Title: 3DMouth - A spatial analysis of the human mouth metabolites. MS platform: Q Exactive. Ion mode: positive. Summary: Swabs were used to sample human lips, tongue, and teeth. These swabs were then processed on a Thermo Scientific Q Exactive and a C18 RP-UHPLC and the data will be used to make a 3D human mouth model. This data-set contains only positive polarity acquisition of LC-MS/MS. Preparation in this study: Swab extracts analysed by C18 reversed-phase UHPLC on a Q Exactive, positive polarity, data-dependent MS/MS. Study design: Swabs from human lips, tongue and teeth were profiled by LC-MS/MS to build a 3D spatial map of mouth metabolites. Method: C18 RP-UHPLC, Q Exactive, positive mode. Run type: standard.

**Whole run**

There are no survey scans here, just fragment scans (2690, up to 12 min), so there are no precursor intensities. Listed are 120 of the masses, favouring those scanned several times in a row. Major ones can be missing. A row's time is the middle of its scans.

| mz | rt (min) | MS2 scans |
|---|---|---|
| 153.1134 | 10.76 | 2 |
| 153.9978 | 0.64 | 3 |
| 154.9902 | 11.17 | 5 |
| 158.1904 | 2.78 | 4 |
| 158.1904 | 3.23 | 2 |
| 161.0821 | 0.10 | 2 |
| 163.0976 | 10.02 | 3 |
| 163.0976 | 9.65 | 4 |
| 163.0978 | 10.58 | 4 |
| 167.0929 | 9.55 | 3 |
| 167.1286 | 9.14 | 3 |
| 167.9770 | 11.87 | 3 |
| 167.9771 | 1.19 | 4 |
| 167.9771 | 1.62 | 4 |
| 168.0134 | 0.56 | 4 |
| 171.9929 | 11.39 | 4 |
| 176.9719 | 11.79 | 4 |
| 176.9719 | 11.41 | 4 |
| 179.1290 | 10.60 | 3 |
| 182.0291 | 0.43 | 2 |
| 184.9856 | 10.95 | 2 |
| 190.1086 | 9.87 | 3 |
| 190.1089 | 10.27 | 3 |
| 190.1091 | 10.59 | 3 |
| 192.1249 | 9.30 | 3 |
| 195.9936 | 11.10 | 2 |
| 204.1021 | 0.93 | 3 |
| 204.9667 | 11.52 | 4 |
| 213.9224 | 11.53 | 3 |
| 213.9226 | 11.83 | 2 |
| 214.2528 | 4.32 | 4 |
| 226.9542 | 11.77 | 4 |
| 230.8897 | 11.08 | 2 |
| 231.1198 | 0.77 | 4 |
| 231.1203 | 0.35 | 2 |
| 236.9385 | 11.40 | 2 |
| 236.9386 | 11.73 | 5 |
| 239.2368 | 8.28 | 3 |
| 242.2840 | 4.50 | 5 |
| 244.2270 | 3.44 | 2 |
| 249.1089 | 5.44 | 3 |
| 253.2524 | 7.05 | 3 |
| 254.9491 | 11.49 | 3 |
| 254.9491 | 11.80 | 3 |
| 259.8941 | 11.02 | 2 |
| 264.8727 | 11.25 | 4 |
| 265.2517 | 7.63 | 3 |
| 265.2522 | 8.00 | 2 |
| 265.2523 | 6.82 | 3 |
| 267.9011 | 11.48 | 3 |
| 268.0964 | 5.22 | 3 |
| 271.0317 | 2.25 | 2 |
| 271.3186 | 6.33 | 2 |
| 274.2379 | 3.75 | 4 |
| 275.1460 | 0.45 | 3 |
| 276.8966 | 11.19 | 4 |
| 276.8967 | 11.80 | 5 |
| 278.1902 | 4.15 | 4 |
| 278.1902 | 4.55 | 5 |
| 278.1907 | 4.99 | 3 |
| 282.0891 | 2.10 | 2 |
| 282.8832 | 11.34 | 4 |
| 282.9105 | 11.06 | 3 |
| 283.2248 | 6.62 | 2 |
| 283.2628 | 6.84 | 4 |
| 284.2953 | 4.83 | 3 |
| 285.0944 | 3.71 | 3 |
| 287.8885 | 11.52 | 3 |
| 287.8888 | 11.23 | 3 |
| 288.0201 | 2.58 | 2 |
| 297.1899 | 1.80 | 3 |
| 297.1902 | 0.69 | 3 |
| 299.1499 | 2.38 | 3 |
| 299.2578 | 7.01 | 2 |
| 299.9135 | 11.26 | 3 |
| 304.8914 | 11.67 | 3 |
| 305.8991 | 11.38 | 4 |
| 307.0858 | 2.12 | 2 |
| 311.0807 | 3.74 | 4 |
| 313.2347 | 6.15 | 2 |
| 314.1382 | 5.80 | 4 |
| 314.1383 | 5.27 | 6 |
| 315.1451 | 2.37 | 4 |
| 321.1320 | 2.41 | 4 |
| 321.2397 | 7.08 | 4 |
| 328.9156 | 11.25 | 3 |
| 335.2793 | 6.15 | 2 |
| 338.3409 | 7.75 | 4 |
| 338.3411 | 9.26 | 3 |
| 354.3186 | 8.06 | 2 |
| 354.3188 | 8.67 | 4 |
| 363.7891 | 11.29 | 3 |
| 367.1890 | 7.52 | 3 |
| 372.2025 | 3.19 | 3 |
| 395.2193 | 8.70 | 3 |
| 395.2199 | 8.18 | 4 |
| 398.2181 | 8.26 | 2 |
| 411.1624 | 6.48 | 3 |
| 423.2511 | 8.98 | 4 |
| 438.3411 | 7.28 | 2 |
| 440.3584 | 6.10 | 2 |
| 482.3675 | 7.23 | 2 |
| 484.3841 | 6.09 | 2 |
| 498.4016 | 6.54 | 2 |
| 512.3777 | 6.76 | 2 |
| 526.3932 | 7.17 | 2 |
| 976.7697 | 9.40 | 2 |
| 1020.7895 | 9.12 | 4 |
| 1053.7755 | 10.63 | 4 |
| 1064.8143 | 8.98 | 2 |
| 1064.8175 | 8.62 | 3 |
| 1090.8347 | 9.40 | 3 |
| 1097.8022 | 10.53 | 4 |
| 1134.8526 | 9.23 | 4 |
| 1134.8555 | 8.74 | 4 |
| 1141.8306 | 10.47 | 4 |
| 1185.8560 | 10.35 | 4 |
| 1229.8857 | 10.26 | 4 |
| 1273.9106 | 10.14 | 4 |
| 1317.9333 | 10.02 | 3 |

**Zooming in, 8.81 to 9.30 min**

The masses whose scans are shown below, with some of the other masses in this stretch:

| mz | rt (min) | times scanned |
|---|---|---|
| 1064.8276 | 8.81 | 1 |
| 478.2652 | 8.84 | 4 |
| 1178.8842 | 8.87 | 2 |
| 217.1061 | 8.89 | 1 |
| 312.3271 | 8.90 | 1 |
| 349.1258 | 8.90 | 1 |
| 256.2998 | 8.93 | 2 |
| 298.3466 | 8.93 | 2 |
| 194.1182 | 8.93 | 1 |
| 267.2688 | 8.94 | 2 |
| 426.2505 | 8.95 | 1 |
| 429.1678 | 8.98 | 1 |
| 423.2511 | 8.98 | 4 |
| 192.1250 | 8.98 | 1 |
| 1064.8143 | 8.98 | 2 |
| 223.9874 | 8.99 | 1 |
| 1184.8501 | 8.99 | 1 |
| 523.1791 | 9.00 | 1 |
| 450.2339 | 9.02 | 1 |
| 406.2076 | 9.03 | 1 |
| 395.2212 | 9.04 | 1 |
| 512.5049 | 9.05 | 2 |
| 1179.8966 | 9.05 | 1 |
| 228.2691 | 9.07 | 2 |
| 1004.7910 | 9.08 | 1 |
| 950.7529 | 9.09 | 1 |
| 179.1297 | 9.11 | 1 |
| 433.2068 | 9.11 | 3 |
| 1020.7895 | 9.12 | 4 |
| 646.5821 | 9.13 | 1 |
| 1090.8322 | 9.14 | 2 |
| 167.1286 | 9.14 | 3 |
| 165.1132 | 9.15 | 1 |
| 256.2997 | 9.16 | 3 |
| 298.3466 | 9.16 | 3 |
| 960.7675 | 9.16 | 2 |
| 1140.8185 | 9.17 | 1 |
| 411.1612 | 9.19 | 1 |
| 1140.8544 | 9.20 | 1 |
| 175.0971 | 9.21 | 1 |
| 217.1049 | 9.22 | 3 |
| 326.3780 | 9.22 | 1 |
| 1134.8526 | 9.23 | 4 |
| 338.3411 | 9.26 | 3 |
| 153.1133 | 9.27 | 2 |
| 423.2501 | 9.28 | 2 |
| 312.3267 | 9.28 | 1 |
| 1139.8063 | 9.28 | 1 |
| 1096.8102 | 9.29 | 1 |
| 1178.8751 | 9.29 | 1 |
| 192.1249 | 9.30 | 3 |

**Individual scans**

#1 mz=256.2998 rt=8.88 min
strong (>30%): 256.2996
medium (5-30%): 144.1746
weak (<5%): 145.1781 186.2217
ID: The ion is C17H38N+. Class: Organonitrogen compounds.

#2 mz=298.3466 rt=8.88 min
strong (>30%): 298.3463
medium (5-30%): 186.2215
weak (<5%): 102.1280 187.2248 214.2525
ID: The ion is C20H44N+. Class: Organonitrogen compounds.

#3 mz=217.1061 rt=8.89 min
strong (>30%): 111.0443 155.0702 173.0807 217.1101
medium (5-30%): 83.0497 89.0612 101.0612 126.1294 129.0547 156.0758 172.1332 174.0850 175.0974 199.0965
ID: The ion is C10H17O5+.

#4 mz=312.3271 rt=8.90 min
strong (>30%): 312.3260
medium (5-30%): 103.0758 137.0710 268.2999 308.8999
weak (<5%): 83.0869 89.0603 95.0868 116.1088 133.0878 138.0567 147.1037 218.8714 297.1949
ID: C20H42NO+; most likely C20H41NO as [M+H]+. No structure assigned.

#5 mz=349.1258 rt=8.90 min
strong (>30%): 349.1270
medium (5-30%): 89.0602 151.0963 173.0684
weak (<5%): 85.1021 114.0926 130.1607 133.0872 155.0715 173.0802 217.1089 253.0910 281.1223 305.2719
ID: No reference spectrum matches. Ranked ion formulas (unconfirmed): C13H21N2O9+ 0.25. By mass alone: 130.1607 C8H20N+, 89.0602 C4H9O2+, 85.1021 C6H13+.

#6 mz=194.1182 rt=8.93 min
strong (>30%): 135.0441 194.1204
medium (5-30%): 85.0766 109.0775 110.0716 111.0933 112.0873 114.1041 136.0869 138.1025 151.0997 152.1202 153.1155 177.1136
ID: The ion is C11H16NO2+.
Structure candidates for C11H16NO2 [M]+, most likely first:
  (4-carboxyphenyl)methyl-trimethylazanium, C[N+](C)(C)Cc1ccc(C(=O)O)cc1: 0.19
  not listed: 0.81

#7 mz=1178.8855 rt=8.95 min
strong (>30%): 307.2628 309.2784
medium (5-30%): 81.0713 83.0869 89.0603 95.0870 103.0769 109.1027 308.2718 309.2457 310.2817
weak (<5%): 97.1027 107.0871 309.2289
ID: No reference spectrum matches. Formula: undetermined. By mass alone: 109.1027 C8H13+, 95.0870 C7H11+, 89.0603 C4H9O2+, 83.0869 C6H11+, 81.0713 C6H9+.

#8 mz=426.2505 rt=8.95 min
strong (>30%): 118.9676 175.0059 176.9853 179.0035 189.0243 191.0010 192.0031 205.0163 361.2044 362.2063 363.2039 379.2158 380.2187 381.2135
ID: Reads as calcium adduct ion (CaC17H39N4O4Na+).

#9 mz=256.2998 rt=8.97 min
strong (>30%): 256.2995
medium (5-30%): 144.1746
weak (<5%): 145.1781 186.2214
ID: The ion is C17H38N+. Class: Organonitrogen compounds.

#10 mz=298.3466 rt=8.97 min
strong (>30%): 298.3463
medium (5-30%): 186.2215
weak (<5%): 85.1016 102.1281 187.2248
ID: The ion is C20H44N+. Class: Organonitrogen compounds.

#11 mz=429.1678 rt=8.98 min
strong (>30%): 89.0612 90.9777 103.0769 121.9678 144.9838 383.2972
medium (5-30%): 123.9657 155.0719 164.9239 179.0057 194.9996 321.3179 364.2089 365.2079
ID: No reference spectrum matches. Formula: undetermined. By mass alone: 89.0612 C4H9O2+.

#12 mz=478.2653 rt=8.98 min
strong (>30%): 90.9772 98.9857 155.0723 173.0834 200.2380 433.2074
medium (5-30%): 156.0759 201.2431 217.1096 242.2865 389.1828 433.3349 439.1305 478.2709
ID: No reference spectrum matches. Formula: undetermined. Precursor loses C2H7N to 433.2074.

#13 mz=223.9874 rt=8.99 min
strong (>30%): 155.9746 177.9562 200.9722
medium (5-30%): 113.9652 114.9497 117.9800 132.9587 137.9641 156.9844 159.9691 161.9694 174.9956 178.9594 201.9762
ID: Reads as inorganic or metal-containing ion.

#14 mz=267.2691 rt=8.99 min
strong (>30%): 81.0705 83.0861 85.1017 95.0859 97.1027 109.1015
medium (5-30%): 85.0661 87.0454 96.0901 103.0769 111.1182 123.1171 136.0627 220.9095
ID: The ion is C18H35O+. Class: Fatty Acyls.
Structure candidates for C18H36O2 [M+H-H2O]+, most likely first:
  stearic acid, CCCCCCCCCCCCCCCCCC(=O)O: 0.10
  not listed: 0.90

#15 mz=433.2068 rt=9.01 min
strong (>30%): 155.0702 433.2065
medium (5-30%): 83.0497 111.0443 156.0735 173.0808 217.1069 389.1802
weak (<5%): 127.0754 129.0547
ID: [M+H]+ of C20H32O10; best candidate, uncertain: 1,4,7,14,17,20-hexaoxacyclohexacosane-8,13,21,26-tetrone, O=C1CCCCC(=O)OCCOCCOC(=O)CCCCC(=O)OCCOCCO1. Class: Carboxylic acids and derivatives.
Structure candidates for C20H32O10 [M+H]+, most likely first:
  1,4,7,14,17,20-hexaoxacyclohexacosane-8,13,21,26-tetrone, O=C1CCCCC(=O)OCCOCCOC(=O)CCCCC(=O)OCCOCCO1: 0.67
  not listed: 0.33

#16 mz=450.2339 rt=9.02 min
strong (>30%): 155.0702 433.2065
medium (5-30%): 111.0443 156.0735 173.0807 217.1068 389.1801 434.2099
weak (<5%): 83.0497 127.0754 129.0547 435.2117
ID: Likely 1,4,7,14,17,20-hexaoxacyclohexacosane-8,13,21,26-tetrone, O=C1CCCCC(=O)OCCOCCOC(=O)CCCCC(=O)OCCOCCO1 (C20H32O10, [M+NH4]+). Class: Carboxylic acids and derivatives.
Structure candidates for C20H32O10 [M+NH4]+, most likely first:
  1,4,7,14,17,20-hexaoxacyclohexacosane-8,13,21,26-tetrone, O=C1CCCCC(=O)OCCOCCOC(=O)CCCCC(=O)OCCOCCO1: 0.74
  not listed: 0.26

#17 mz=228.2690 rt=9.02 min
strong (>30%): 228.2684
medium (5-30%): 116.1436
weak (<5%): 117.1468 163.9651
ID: The ion is C15H34N+. Class: Organonitrogen compounds.

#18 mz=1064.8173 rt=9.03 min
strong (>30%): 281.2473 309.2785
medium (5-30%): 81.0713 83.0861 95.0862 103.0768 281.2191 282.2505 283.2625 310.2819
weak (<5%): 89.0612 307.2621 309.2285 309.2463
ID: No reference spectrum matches. Formula: undetermined. By mass alone: 83.0861 C6H11+, 81.0713 C6H9+.

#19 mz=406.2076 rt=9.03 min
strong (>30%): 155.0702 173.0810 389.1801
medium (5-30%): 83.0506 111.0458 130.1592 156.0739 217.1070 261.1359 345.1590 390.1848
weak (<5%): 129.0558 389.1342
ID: The ion is C18H32NO9+. Class: Carboxylic acids and derivatives.

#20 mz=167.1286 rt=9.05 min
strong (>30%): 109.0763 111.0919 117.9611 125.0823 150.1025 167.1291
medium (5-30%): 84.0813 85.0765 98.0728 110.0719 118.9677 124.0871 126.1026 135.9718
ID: C8H15N4+; most likely C8H14N4 as [M+H]+. No structure assigned.

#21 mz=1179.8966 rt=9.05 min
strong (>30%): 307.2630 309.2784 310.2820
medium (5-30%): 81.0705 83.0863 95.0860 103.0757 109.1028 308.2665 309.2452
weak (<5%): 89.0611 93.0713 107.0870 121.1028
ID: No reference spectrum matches. Formula: undetermined. By mass alone: 109.1028 C8H13+, 83.0863 C6H11+.

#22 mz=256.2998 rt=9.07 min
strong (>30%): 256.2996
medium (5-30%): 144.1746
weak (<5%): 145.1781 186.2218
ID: The ion is C17H38N+. Class: Organonitrogen compounds.

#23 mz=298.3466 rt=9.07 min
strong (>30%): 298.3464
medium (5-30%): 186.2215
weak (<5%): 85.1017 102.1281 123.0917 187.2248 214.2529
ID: The ion is C20H44N+. Class: Organonitrogen compounds.

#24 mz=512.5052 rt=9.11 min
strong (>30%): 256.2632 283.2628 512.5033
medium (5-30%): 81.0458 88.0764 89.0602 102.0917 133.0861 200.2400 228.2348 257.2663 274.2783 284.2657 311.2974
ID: The ion is C32H66NO3+.

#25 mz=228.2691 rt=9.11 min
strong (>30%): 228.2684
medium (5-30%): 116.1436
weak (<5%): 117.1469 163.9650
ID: The ion is C15H34N+. Class: Organonitrogen compounds.

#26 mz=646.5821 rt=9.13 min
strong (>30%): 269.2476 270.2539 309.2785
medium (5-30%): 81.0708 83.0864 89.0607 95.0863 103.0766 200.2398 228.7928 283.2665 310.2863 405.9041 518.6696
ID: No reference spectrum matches. Ranked ion formulas (unconfirmed): C41H76NO4+ 0.29. By mass alone: 89.0607 C4H9O2+, 83.0864 C6H11+, 81.0708 C6H9+.

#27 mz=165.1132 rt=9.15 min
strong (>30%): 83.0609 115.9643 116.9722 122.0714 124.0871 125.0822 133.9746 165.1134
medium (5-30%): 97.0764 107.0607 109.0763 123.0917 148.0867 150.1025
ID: Tentative composition C8H13N4+.
Structure candidates for C8H12N4 [M+H]+, most likely first:
  Pyrimidinylpiperazine, c1cnc(N2CCNCC2)nc1: 0.25
  not listed: 0.75

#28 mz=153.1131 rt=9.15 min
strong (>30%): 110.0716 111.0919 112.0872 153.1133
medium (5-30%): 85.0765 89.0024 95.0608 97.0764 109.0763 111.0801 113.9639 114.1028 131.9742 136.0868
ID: The ion is C7H13N4+.

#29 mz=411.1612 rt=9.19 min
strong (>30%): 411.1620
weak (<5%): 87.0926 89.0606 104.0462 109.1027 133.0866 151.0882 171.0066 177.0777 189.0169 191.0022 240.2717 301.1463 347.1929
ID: Tentative composition C18H28NaO9+. This ion alone may not settle the call.

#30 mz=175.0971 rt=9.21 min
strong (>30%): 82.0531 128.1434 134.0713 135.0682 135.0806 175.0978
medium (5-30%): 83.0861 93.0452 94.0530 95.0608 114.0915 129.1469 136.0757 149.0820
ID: Tentative composition C9H11N4+. This scan alone may not settle the call.

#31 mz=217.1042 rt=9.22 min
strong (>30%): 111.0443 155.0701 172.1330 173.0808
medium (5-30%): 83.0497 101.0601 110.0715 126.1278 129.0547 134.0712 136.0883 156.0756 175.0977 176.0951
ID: Tentative composition C9H14N4NaO+. This scan alone may not settle the call.

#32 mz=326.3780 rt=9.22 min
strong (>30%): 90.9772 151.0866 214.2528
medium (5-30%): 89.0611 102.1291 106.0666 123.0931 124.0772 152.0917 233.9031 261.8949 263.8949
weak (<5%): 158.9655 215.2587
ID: Tentative composition C22H48N+. The call may need more than this one scan.

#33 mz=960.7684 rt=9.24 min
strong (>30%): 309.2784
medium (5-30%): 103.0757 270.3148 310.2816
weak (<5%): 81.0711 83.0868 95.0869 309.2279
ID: [M+NH4]+ of C54H102O12; a weak lead is CCCCCCCCC=CCCCCCCCC(=O)OCCOCCOCCOCCOCCOCCOCCOCCOCCOC(=O)CCCCCCCC=CCCCCCCCC or something close to it.

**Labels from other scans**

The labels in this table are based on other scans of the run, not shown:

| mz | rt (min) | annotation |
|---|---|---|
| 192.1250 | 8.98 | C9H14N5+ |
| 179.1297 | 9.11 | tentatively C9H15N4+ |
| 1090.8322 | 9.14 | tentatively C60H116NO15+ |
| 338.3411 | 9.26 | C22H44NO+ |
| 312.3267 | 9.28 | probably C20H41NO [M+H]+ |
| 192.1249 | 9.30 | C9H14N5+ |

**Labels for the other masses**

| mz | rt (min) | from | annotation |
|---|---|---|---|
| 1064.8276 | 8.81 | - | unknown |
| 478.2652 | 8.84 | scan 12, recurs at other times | unknown (perhaps background, or a peak's tail) |
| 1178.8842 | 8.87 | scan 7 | unknown |
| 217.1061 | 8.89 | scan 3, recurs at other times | C10H17O5+ (perhaps background, or a peak's tail) |
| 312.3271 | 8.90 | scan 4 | probably C20H41NO [M+H]+ |
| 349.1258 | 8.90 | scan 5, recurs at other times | unknown (perhaps background, or a peak's tail) |
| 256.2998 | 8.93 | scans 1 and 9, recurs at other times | C17H38N+ (perhaps background, or a peak's tail) |
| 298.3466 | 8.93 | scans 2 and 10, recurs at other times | C20H44N+ (perhaps background, or a peak's tail) |
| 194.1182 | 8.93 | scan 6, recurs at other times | C11H16NO2+ (perhaps background, or a peak's tail) |
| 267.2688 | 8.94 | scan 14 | C18H35O+ |
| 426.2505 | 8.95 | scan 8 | probably a calcium adduct ion |
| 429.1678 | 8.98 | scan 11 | unknown |
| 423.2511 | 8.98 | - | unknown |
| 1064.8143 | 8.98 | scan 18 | unknown |
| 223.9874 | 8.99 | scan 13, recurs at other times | probably an inorganic or metal-containing ion (perhaps background, or a peak's tail) |
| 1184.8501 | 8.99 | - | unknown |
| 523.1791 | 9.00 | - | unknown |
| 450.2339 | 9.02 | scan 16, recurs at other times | likely 1,4,7,14,17,20-hexaoxacyclohexacosane-8,13,21,26-tetrone, C20H32O10 [M+NH4]+, usually a lab contaminant (perhaps background, or a peak's tail) |
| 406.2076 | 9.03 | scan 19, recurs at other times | C18H32NO9+ (perhaps background, or a peak's tail) |
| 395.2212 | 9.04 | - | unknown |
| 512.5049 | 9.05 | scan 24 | C32H66NO3+ |
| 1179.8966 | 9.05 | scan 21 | unknown |
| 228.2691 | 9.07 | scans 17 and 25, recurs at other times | C15H34N+ (perhaps background, or a peak's tail) |
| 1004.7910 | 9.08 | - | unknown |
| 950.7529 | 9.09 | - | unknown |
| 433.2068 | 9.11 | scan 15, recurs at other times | tentatively 1,4,7,14,17,20-hexaoxacyclohexacosane-8,13,21,26-tetrone, C20H32O10 [M+H]+, usually a lab contaminant (perhaps background, or a peak's tail) |
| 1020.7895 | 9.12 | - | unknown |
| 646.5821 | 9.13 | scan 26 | unknown |
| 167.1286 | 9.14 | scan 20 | probably C8H14N4 [M+H]+ |
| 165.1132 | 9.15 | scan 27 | tentatively C8H13N4+ |
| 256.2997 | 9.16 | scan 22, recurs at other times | C17H38N+ (perhaps background, or a peak's tail) |
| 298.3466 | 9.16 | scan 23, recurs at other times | C20H44N+ (perhaps background, or a peak's tail) |
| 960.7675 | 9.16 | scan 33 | tentatively CCCCCCCCC=CCCCCCCCC(=O)OCCOCCOCCOCCOCCOCCOCCOCCOCCOC(=O)CCCCCCCC=CCCCCCCCC or an isomer, C54H102O12 [M+NH4]+, usually a lab contaminant |
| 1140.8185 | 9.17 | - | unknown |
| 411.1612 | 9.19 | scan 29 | tentatively C18H28NaO9+ |
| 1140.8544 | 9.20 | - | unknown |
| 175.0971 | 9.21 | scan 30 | tentatively C9H11N4+ |
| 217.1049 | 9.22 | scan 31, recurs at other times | tentatively C9H14N4NaO+ (perhaps background, or a peak's tail) |
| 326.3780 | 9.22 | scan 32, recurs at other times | tentatively C22H48N+ (perhaps background, or a peak's tail) |
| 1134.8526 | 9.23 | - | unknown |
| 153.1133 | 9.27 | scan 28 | C7H13N4+ |
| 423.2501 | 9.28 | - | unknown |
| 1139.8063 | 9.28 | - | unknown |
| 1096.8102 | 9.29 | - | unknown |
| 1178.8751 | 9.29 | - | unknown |